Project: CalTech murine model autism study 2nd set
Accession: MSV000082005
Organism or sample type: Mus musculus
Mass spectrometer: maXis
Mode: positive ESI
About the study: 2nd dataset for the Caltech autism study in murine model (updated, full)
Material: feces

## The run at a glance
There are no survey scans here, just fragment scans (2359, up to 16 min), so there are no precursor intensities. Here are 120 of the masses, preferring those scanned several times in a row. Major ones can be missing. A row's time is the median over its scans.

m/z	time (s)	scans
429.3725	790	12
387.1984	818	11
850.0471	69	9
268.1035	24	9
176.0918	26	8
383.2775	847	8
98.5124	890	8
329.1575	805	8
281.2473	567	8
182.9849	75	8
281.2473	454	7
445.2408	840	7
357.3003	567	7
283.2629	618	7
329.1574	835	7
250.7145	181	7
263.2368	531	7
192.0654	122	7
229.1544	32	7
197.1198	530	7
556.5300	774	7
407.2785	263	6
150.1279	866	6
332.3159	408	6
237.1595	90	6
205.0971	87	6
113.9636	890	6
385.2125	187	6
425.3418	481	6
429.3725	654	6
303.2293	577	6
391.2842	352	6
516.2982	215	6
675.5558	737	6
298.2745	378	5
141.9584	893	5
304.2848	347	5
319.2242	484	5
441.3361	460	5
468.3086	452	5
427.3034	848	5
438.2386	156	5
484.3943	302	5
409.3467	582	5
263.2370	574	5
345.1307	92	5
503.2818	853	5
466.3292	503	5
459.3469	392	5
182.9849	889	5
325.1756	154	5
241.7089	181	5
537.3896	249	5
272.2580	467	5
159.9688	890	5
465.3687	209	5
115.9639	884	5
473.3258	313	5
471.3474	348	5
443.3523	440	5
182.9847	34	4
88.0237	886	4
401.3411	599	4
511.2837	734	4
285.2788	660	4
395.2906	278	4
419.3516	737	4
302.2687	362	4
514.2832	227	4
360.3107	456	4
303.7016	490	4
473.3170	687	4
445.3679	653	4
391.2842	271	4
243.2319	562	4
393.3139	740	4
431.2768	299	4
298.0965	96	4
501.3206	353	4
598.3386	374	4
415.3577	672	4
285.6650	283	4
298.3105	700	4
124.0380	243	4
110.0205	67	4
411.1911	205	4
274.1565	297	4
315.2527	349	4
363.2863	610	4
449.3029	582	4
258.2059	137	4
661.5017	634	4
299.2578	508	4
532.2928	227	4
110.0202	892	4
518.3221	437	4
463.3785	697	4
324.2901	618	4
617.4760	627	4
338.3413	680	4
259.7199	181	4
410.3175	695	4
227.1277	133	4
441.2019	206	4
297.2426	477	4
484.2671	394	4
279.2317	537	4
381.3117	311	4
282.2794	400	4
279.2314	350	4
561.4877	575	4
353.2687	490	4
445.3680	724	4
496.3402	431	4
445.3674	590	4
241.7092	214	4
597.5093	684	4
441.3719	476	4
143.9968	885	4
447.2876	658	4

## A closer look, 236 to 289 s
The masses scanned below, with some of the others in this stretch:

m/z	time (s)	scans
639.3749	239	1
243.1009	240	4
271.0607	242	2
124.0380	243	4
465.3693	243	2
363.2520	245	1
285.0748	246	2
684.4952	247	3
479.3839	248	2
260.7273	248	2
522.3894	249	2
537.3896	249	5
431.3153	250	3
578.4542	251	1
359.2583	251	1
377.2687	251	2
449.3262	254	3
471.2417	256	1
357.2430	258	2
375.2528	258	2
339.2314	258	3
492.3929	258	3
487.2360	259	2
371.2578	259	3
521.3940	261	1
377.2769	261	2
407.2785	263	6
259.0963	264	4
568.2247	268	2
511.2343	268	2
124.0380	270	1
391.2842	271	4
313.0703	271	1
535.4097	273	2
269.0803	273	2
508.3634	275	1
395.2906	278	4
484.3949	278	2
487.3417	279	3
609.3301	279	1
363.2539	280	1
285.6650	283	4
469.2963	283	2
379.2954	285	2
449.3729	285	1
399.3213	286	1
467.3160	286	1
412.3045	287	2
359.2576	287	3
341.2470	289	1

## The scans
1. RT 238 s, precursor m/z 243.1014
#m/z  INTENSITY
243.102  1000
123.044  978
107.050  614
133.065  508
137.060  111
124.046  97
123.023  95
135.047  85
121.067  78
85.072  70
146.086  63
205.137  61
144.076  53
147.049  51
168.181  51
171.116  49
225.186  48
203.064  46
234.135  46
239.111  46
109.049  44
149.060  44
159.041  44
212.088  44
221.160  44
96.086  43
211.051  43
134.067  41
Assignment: C15H15O3+; most likely C15H14O3 as [M+H]+. No structure assigned. This scan alone may not settle the call. Confidence 0.81.
Chance of each structure for C15H14O3 [M+H]+: Equol, Oc1ccc(C2COc3cc(O)ccc3C2)cc1, p=31%; 3-(3-hydroxyphenyl)-3,4-dihydro-2H-1-benzopyran-7-ol, Oc1cccc(C2COc3cc(O)ccc3C2)c1, p=3%; something else, p=66%
Peaks: m/z 243.102 precursor; m/z 171.116 C13H15+; m/z 149.060 C9H9O2+; m/z 137.060 C8H9O2+; m/z 133.065 C9H9O+; m/z 123.044 C7H7O2+; m/z 107.050 C7H7O+

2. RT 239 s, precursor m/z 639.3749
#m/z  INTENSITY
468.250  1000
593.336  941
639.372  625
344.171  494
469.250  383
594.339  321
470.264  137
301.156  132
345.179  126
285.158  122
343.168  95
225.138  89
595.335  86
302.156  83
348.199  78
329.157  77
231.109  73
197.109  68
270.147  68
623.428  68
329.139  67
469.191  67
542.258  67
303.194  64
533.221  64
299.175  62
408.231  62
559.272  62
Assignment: C35H51N4O7+; most likely C35H50N4O7 as [M+H]+. No structure assigned. Confidence 0.88. Likely class: Tetrapyrroles and derivatives.
Peaks: m/z 639.372 precursor; m/z 470.264 C26H36N3O5+; m/z 468.250 C26H34N3O5+; m/z 345.179 C16H27NO7+•; m/z 344.171 C16H26NO7+; m/z 343.168 C24H23O2+; m/z 301.156 C20H19N3+•; m/z 299.175 C18H23N2O2+; m/z 285.158 C14H23NO5+•; m/z 231.109 C8H15N4O4+; m/z 225.138 C15H17N2+

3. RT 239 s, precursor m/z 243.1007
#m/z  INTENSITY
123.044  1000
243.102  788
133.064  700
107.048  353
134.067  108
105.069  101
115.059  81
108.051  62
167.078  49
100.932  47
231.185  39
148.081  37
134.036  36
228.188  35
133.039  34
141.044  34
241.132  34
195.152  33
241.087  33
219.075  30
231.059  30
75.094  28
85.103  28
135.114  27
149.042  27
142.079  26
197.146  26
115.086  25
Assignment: C15H15O3+; most likely C15H14O3 as [M+H]+. No structure assigned. This scan alone may not settle the call. Confidence 0.81.
Chance of each structure for C15H14O3 [M+H]+: Equol, Oc1ccc(C2COc3cc(O)ccc3C2)cc1, p=19%; 3-(3-hydroxyphenyl)-3,4-dihydro-2H-1-benzopyran-7-ol, Oc1cccc(C2COc3cc(O)ccc3C2)c1, p=4%; something else, p=77%
Peaks: m/z 243.102 precursor; m/z 133.064 C9H9O+; m/z 123.044 C7H7O2+; m/z 107.048 C7H7O+; m/z 105.069 C8H9+

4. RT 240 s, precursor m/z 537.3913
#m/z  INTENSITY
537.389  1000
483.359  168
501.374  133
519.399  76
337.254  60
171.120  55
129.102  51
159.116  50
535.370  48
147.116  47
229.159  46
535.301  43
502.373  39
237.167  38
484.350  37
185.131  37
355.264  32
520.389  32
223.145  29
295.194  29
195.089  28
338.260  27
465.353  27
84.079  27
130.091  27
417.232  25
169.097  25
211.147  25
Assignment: Ion formula C30H53N2O6+; adduct and structure open. This scan alone may not settle the call.

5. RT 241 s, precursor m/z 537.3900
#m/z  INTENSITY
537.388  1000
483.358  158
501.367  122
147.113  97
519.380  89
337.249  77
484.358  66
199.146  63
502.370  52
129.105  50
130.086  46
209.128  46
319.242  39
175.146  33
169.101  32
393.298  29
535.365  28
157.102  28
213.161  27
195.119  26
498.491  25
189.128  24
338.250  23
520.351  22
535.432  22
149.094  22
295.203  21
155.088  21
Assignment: Tentatively Lys-CA, CC(CCC(=O)NC(CCCCN)C(=O)O)C1CCC2C3C(O)CC4CC(O)CCC4(C)C3CC(O)C12C (C30H52N2O6, [M+H]+).

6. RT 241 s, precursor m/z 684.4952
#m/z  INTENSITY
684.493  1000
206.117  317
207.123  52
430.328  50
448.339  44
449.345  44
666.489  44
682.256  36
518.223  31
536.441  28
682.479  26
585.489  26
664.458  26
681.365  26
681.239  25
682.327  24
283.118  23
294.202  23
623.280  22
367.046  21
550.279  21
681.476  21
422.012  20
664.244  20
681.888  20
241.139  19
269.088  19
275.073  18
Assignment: C40H66N3O6+; most likely C40H65N3O6 as [M+H]+. No structure assigned. Confidence 0.76. Likely class: Steroids and steroid derivatives. This scan alone may not settle the call.
Chance of each structure for C40H65N3O6 [M+H]+: CC(CCC(=O)NCCCCNCCCNC(=O)CCc1ccc(O)cc1)C1CCC2C3C(O)CC4CC(O)CCC4(C)C3CC(O)C12C (in silico), p=7%; CC(CCC(=O)NCCCCNCCCNC(=O)CCc1ccc(O)cc1)C1CCC2C3C(O)C(O)C4CC(O)CCC4(C)C3CCC12C (in silico), p=3%; something else, p=90%
Peaks: m/z 684.493 precursor; m/z 585.489 C38H65O4+; m/z 536.441 C31H58N3O4+; m/z 448.339 C22H46N3O6+; m/z 430.328 C22H44N3O5+; m/z 294.202 C12H28N3O5+; m/z 283.118 C14H19O6+; m/z 241.139 C8H21N2O6+; m/z 207.123 C9H19O5+; m/z 206.117 C12H16NO2+

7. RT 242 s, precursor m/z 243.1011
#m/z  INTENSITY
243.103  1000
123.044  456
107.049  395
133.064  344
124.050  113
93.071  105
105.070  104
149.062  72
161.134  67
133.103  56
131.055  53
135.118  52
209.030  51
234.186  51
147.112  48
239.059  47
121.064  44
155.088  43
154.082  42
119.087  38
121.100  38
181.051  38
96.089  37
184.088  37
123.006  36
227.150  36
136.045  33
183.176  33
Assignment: Tentatively Equol, Oc1ccc(C2COc3cc(O)ccc3C2)cc1 (C15H14O3, [M+H]+). Confidence 0.58.
Chance of each structure for C15H14O3 [M+H]+: Equol, Oc1ccc(C2COc3cc(O)ccc3C2)cc1, p=58%; 3-(3-hydroxyphenyl)-3,4-dihydro-2H-1-benzopyran-7-ol, Oc1cccc(C2COc3cc(O)ccc3C2)c1, p=7%; something else, p=35%
Peaks: m/z 243.103 precursor; m/z 133.064 C9H9O+; m/z 123.044 C7H7O2+; m/z 121.064 C8H9O+; m/z 107.049 C7H7O+; m/z 105.070 C8H9+; m/z 93.071 C7H9+

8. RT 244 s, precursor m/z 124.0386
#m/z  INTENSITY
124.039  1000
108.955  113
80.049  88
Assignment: Ion formula C6H6NO2+; adduct and structure open. This scan alone may not settle the call.

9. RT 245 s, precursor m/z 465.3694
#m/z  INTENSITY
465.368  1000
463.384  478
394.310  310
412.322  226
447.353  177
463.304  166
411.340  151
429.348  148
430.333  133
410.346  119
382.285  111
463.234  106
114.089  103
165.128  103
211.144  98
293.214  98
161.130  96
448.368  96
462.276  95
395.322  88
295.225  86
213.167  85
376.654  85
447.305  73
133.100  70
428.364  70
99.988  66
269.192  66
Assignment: Ion formula probably C27H49N2O4+.

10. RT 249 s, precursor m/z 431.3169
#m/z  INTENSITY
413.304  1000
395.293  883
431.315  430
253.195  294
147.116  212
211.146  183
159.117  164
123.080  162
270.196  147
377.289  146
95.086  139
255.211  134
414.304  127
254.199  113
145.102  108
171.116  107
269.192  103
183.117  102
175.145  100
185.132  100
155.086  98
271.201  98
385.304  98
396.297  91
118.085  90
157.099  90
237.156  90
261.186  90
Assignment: Ion formula C27H43O4+; adduct and structure open. Confidence 0.93.
Peaks: m/z 431.315 precursor; m/z 413.304 C27H41O3+; m/z 395.293 C27H39O2+; m/z 261.186 C17H25O2+; m/z 255.211 C19H27+; m/z 253.195 C19H25+; m/z 185.132 C14H17+; m/z 183.117 C14H15+; m/z 171.116 C13H15+; m/z 159.117 C12H15+; m/z 155.086 C12H11+; m/z 147.116 C11H15+; m/z 145.102 C11H13+; m/z 123.080 C8H11O+; m/z 95.086 C7H11+

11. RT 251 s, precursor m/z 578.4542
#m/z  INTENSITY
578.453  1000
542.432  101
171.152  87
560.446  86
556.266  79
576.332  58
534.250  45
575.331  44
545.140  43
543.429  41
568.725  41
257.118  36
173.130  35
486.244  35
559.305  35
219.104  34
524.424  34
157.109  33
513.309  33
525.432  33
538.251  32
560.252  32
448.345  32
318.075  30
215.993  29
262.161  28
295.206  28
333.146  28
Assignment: Losses from the precursor: 2 H2O to 542.432, 3 H2O to 524.424. Formula: undetermined. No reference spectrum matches.

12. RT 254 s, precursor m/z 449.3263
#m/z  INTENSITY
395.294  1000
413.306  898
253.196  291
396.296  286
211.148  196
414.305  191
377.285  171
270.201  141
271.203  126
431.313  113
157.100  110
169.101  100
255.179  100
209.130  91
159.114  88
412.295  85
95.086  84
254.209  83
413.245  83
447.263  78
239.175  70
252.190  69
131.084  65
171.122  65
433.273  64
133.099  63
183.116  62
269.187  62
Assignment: Ion formula C27H45O5+; adduct and structure open. Confidence 0.99. Likely class: Steroids and steroid derivatives.
Chance of each structure for C27H46O6 [M+H-H2O]+: CC(CCCC(C)C1C(O)CC2C3C(O)CC4CC(O)CCC4(C)C3CC(O)C21C)C(=O)O, p=10%; something else, p=90%
Peaks: m/z 413.306 C27H41O3+; m/z 395.294 C27H39O2+; m/z 377.285 C27H37O+; m/z 211.148 C16H19+; m/z 169.101 C13H13+; m/z 157.100 C12H13+; m/z 95.086 C7H11+

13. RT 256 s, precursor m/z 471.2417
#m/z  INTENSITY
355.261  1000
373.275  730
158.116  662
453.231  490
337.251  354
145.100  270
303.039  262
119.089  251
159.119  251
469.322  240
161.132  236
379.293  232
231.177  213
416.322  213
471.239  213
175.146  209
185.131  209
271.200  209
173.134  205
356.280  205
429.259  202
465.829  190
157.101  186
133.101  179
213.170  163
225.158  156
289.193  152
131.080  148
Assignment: Ion formula probably C24H39O7S+. Much of the strong signal is not assigned to this ion.

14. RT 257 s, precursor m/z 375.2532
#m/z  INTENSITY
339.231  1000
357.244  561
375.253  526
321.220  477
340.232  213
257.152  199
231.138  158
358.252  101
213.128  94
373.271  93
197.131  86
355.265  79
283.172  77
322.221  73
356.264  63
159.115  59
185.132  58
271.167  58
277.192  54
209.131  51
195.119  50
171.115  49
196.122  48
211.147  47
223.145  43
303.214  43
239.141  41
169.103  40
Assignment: Ion formula C23H35O4+; adduct and structure open. Confidence 1.00.
Chance of each structure for C23H34O4 [M+H]+: Digitoxigenin, CC12CCC(O)CC1CCC1C2CCC2(C)C(C3=CC(=O)OC3)CCC12O, p=5%; CC12CCC(O)CC1CCC1C2CC(O)C2(C)C(C3=CC(=O)OC3)CCC12, p=4%; CC12CCC(O)CC1CCC1(O)C2CCC2(C)C(C3=CC(=O)OC3)CCC21, p=4%; CC(CC(=O)O)C1CCC2C3C(=O)CC4CC(=O)CCC4(C)C3CCC12C, p=4%; Calcitroate, C=C1C(=CC=C2CCCC3(C)C2CCC3C(C)CC(=O)O)CC(O)CC1O, p=4%; something else, p=79%
Peaks: m/z 375.253 precursor; m/z 358.252 C23H34O3+•; m/z 357.244 C23H33O3+; m/z 339.231 C23H31O2+; m/z 321.220 C23H29O+; m/z 231.138 C15H19O2+; m/z 213.128 C15H17O+; m/z 185.132 C14H17+

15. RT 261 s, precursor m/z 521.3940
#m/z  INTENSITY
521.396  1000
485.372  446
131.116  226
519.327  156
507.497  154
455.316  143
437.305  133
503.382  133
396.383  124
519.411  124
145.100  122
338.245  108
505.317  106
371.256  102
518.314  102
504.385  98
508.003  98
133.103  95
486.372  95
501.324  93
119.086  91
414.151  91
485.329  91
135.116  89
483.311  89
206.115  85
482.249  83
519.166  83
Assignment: Ion formula probably C30H53N2O5+.

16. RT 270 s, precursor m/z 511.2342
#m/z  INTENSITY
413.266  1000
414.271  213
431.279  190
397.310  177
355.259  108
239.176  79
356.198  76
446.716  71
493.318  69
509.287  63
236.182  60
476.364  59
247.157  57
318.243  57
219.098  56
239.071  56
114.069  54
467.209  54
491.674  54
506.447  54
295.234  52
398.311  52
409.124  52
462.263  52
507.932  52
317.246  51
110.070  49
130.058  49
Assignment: C24H40NaO8S+; most likely C24H40O8S as [M+Na]+. No structure assigned. Confidence 0.83. Likely class: Steroids and steroid derivatives.
Peaks: m/z 413.266 C24H38NaO4+; m/z 239.071 C10H16NaO3S+

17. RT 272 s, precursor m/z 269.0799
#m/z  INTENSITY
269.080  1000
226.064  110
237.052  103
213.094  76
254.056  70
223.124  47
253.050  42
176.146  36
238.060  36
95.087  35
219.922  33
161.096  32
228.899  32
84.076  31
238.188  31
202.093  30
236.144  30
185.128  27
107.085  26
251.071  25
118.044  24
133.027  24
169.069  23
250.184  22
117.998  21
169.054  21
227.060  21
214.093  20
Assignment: Ion formula probably C16H13O4+.

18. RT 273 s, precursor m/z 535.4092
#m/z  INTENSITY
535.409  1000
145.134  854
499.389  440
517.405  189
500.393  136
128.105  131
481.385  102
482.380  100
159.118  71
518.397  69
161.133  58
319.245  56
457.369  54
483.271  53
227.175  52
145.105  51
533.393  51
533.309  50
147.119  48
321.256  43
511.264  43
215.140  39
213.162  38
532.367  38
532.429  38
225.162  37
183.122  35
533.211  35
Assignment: C31H55N2O5+; most likely C31H54N2O5 as [M+H]+. No structure assigned. Confidence 0.87. Likely class: Steroids and steroid derivatives. This scan alone may not settle the call.
Chance of each structure for C31H54N2O5 [M+H]+: CC(=O)NCCCCCNC(=O)CCC(C)C1CCC2C3C(O)C(O)C4CC(O)CCC4(C)C3CCC12C (in silico), p=18%; something else, p=82%
Peaks: m/z 535.409 precursor; m/z 499.389 C31H51N2O3+; m/z 457.369 C30H49O3+; m/z 227.175 C12H23N2O2+; m/z 161.133 C12H17+; m/z 145.134 C7H17N2O+

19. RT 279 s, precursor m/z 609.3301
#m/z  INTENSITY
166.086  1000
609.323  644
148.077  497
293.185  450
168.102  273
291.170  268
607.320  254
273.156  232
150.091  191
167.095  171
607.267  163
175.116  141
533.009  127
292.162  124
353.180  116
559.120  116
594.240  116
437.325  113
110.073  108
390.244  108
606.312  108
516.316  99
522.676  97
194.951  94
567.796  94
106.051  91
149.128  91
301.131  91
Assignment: Fragments with one fitting formula: 150.091 C9H12NO+, 149.128 C6H17N2O2+, 106.051 C3H8NO3+. Formula: undetermined. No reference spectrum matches.

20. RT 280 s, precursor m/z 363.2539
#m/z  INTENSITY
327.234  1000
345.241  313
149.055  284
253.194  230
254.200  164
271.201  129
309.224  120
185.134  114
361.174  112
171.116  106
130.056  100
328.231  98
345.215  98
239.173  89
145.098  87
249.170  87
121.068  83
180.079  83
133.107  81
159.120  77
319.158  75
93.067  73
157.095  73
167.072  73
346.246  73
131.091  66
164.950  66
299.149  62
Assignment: Ion formula probably C22H35O4+.

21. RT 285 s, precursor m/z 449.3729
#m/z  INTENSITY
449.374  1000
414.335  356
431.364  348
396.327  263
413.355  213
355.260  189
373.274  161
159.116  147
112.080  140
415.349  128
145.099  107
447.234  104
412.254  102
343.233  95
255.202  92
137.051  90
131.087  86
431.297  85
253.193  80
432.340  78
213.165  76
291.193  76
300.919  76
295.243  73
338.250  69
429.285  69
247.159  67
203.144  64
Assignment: Ion formula probably C27H49N2O3+.

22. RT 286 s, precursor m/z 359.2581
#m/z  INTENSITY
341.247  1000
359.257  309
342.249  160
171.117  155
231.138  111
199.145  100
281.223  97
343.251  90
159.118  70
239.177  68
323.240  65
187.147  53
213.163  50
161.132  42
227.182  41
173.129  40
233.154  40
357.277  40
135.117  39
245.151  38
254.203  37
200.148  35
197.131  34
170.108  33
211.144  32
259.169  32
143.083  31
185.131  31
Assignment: Ion formula C23H35O3+; adduct and structure open. Confidence 1.00.
Peaks: m/z 359.257 precursor; m/z 341.247 C23H33O2+; m/z 231.138 C15H19O2+; m/z 213.163 C16H21+; m/z 171.117 C13H15+; m/z 161.132 C12H17+

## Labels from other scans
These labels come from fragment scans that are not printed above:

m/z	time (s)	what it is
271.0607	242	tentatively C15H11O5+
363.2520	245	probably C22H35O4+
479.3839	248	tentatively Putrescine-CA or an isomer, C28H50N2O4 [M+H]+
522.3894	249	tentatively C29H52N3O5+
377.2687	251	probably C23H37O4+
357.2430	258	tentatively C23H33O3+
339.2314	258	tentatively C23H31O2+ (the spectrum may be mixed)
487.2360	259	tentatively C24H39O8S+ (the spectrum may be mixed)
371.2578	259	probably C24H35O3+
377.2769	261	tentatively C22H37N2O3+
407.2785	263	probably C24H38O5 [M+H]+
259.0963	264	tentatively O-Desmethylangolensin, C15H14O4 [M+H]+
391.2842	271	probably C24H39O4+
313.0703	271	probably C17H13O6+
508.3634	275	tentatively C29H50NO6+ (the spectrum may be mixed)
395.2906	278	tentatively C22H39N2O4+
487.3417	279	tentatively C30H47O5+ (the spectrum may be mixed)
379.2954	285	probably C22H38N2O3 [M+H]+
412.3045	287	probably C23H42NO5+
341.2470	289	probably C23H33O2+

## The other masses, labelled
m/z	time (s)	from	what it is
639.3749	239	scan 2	probably C35H50N4O7 [M+H]+
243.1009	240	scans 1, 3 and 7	tentatively Equol, C15H14O3 [M+H]+
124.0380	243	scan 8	probably C6H6NO2+
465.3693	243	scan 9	tentatively C27H49N2O4+
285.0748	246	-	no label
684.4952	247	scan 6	probably C40H65N3O6 [M+H]+
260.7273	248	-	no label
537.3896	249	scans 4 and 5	tentatively Lys-CA, C30H52N2O6 [M+H]+
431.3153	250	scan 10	C27H43O4+
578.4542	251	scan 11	no label
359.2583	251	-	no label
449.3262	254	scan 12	C27H45O5+
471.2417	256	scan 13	tentatively C24H39O7S+ (the spectrum may be mixed)
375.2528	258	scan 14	C23H35O4+
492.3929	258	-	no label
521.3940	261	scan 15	tentatively C30H53N2O5+
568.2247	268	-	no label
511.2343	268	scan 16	probably C24H40O8S [M+Na]+
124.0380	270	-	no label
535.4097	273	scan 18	probably C31H54N2O5 [M+H]+
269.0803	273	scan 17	tentatively C16H13O4+
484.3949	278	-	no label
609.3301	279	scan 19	no label
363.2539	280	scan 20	tentatively C22H35O4+
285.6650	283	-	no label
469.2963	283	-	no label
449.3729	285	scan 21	tentatively C27H49N2O3+
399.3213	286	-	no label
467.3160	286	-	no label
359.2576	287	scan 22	C23H35O3+